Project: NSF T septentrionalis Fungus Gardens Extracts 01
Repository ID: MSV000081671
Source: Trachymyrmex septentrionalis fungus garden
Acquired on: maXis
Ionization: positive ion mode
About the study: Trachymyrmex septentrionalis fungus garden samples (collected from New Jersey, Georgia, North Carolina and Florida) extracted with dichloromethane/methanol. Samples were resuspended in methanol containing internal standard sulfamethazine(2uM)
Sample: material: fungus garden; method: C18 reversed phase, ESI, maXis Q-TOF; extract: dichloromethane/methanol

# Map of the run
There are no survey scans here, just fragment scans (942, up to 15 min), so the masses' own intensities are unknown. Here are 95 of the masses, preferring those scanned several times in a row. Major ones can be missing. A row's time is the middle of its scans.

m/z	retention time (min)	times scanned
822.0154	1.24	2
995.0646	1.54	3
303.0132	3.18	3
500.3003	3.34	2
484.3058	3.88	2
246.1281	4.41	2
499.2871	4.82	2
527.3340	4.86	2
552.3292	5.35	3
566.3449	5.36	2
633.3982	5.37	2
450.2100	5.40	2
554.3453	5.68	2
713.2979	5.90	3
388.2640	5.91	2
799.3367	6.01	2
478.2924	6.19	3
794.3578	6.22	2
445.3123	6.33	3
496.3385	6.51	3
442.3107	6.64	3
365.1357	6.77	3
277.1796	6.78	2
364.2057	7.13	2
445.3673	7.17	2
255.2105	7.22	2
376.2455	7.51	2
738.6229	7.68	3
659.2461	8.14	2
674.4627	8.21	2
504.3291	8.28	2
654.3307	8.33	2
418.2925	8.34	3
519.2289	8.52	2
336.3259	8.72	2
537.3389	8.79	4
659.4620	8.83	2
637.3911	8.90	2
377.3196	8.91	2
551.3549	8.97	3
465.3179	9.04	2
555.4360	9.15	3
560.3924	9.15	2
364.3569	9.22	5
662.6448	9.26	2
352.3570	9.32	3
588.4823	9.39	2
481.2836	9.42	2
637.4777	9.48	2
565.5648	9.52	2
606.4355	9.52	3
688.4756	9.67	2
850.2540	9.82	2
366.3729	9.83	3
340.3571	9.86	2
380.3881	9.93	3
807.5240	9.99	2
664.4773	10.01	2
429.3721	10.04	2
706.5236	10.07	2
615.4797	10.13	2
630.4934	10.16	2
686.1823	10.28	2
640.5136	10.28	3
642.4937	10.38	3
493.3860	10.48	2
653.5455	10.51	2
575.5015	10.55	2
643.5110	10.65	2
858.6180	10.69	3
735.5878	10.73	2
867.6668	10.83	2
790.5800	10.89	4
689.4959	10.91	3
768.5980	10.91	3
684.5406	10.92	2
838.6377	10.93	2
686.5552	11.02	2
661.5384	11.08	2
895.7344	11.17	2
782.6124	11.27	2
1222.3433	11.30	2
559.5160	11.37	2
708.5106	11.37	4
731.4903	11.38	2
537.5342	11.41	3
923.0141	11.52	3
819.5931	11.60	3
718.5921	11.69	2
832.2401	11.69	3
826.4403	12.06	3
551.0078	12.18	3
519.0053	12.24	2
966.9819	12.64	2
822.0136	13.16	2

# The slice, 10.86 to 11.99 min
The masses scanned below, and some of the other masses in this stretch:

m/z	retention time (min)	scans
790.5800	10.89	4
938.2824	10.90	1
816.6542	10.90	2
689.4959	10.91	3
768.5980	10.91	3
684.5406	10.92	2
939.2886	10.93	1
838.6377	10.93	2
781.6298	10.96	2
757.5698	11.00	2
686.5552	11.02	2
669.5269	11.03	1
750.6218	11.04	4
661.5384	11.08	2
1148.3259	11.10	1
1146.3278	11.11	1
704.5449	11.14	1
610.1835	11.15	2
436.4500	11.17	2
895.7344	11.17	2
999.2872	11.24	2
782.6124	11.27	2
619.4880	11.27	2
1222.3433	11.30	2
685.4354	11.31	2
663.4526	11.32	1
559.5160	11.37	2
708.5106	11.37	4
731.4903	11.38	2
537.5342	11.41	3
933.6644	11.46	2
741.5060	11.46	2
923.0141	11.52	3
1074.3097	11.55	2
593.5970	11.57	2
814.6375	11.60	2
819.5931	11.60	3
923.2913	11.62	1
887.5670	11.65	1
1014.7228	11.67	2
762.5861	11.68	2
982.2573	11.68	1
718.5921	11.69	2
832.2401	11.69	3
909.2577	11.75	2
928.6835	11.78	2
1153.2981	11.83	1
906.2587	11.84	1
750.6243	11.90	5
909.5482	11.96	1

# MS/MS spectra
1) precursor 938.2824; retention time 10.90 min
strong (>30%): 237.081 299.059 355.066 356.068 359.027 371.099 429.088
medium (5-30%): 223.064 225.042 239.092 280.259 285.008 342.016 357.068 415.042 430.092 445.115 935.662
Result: Likely siloxane background ion. (p = 0.95)

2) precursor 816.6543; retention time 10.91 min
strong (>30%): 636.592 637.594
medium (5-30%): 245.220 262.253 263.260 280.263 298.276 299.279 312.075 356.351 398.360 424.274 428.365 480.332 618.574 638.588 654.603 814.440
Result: Ion C46H90NO10+, likely [M+H]+ of C46H89NO10; structure open. (p = 0.92). Likely class: Sphingolipids.
Fragment ions: 262.253 = C18H32N+ | 280.263 = C18H34NO+ | 356.351 = C22H46NO2+ | 618.574 = C44H74O+• | 636.592 = C40H78NO4+ | 638.588 = C43H76NO2+ | 654.603 = C40H80NO5+

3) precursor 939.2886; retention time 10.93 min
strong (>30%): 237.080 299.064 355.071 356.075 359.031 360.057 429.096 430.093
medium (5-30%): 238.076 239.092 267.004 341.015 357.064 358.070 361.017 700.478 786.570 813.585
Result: Likely siloxane background ion. This scan alone may not settle the call. (p = 0.93)

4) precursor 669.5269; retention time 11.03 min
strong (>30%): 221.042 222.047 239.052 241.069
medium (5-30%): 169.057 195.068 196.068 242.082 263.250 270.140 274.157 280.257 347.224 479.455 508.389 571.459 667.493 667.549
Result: Tentative composition C39H73O8+. This ion alone may not settle the call. Much of the strong signal is not assigned to this ion.

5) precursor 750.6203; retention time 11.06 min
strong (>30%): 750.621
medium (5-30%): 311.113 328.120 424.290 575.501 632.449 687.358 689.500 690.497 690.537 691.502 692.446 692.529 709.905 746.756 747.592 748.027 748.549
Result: Tentative composition C45H84NO7+. This scan alone may not settle the call. Much of the strong signal is not assigned to this ion.

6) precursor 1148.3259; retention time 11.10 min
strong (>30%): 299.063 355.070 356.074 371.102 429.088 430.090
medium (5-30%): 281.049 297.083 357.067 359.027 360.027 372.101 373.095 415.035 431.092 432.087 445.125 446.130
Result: Likely siloxane background ion. (p = 0.95)

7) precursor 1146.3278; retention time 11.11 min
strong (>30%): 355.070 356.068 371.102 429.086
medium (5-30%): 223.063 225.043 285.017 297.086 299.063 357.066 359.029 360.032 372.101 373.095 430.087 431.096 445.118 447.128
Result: Likely siloxane background ion. (p = 0.95)

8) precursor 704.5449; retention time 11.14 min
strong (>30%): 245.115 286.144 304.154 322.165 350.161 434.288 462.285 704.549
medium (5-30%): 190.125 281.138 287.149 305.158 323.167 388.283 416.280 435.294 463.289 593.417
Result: Formula candidates: C42H74NO7+ 0.77. Top candidate: [M+H]+ of C42H73NO7. Under C42H74NO7+: assigned ions: 462.285 C26H40NO6+, 434.288 C25H40NO5+, 416.280 C25H38NO4+, 388.283 C24H38NO3+, 350.161 C18H24NO6+, 322.165 C17H24NO5+, 304.154 C17H22NO4+, 286.144 C17H20NO3+, 281.138 C15H21O5+.

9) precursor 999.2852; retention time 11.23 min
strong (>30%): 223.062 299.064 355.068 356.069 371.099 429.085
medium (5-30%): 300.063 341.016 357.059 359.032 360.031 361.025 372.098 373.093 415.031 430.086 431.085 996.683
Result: Likely siloxane background ion. (p = 0.95)

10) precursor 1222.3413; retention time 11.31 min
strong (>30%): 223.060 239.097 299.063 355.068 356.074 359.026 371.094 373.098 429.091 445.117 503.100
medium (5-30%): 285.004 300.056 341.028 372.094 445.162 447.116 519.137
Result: Likely siloxane background ion. (p = 0.95)

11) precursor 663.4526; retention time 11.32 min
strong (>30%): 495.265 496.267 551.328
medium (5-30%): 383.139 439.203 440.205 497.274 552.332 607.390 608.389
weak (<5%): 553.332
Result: Level 2: Tris(2,4-di-tert-butylphenyl)phosphate | C42H63O4P | [M+H]+ | CC(C)(C)c1ccc(OP(=O)(Oc2ccc(C(C)(C)C)cc2C(C)(C)C)Oc2ccc(C(C)(C)C)cc2C(C)(C)C)c(C(C)(C)C)c1. Class: Organic acids and derivatives > Organic phosphoric acids and derivatives.
Fragment ions: 383.139 = C22H24O4P+ | 439.203 = C26H32O4P+ | 495.265 = C30H40O4P+ | 551.328 = C34H48O4P+ | 607.390 = C38H56O4P+ loss of C4H8

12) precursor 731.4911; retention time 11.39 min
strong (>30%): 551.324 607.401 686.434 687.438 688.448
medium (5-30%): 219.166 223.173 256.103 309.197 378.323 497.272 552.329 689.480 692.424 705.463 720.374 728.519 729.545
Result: Neutral losses: C2H2O to 689.480, C2H7N to 686.434.

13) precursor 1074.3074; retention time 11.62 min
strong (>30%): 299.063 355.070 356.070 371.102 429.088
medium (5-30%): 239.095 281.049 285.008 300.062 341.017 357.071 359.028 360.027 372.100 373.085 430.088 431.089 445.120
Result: Likely siloxane background ion. (p = 0.95)

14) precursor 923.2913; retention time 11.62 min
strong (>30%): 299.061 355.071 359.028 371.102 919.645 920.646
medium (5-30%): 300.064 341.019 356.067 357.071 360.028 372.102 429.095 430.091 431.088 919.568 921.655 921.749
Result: Likely siloxane background ion. (p = 0.95)

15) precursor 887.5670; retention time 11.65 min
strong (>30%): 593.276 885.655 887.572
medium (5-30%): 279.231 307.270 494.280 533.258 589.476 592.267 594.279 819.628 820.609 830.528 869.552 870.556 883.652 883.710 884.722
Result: Tentative composition C55H75N4O6+.

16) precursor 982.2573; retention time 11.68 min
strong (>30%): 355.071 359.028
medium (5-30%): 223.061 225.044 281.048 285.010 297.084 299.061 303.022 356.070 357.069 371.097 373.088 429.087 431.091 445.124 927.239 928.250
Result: Likely siloxane background ion. (p = 0.95)

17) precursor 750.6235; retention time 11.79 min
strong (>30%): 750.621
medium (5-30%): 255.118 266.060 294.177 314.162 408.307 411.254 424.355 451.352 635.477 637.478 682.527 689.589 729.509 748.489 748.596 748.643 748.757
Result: Tentative composition C45H84NO7+. This scan alone may not settle the call.

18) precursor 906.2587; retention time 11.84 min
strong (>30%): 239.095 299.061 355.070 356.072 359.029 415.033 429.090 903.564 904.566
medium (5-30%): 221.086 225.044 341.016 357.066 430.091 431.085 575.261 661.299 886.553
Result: Likely siloxane background ion. This scan alone may not settle the call. (p = 0.93)

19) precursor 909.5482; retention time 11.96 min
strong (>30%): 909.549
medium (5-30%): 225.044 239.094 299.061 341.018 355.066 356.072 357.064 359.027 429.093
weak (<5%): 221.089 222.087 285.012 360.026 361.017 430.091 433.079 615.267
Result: Tentative composition C55H74N4NaO6+. This ion alone may not settle the call. (p = 0.72).
Fragment ions: 221.089 = C9H14N2NaO3+ | 222.087 = C10H12N3O3+ | 239.094 = C15H13NO2+• | 285.012 = C11H6N2NaO6+ | 355.066 = C16H11N4O6+ | 615.267 = C36H38N3NaO5+• | 909.549 = C55H74N4NaO6+ (precursor)

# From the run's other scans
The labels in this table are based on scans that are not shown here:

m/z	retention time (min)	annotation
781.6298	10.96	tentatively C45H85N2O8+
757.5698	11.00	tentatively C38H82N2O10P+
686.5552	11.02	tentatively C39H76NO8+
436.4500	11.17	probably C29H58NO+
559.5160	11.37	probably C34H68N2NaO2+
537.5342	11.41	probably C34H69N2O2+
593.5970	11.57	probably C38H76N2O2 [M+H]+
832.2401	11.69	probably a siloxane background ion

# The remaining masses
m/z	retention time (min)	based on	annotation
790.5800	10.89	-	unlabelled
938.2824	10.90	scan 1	probably a siloxane background ion
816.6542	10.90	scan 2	probably C46H89NO10 [M+H]+
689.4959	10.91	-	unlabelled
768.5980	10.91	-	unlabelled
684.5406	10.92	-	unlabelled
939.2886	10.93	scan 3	probably a siloxane background ion
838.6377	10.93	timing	probably [M+Na]+ of the molecule that gives 816.6542 (C46H89NO10)
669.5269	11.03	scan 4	tentatively C39H73O8+ (the spectrum may be mixed)
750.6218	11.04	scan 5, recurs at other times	tentatively C45H84NO7+ (the spectrum may be mixed) (perhaps background, or a peak's tail)
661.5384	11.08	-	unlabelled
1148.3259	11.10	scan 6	probably a siloxane background ion
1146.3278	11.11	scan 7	probably a siloxane background ion
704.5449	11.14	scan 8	unlabelled
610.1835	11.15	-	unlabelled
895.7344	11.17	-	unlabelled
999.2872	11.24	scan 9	probably a siloxane background ion
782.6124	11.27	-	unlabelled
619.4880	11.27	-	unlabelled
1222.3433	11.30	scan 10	probably a siloxane background ion
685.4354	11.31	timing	probably [M+Na]+ of the molecule that gives 663.4526 (putatively Tris(2,4-di-tert-butylphenyl)phosphate), usually a lab contaminant
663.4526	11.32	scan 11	putatively Tris(2,4-di-tert-butylphenyl)phosphate, C42H63O4P [M+H]+, usually a lab contaminant
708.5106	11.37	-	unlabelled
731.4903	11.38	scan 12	unlabelled
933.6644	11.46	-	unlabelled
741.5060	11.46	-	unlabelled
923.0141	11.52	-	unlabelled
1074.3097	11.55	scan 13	probably a siloxane background ion
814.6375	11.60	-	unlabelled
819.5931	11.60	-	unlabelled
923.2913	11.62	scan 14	probably a siloxane background ion
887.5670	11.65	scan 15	tentatively C55H75N4O6+
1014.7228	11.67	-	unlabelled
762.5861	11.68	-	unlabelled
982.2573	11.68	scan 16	probably a siloxane background ion
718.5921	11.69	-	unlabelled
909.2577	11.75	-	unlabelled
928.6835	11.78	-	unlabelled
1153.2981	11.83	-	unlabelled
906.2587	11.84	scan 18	probably a siloxane background ion
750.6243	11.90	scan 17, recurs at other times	tentatively C45H84NO7+ (perhaps background, or a peak's tail)
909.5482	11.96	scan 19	tentatively C55H74N4NaO6+

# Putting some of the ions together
- At 10.90 min, 2 masses probably come from one molecule, C46H89NO10: 816.6542 [M+H]+ and 838.6377 [M+Na]+.
- At 11.32 min, 2 masses probably come from one molecule, putatively Tris(2,4-di-tert-butylphenyl)phosphate (C42H63O4P), usually a lab contaminant: 663.4526 [M+H]+ and 685.4354 [M+Na]+.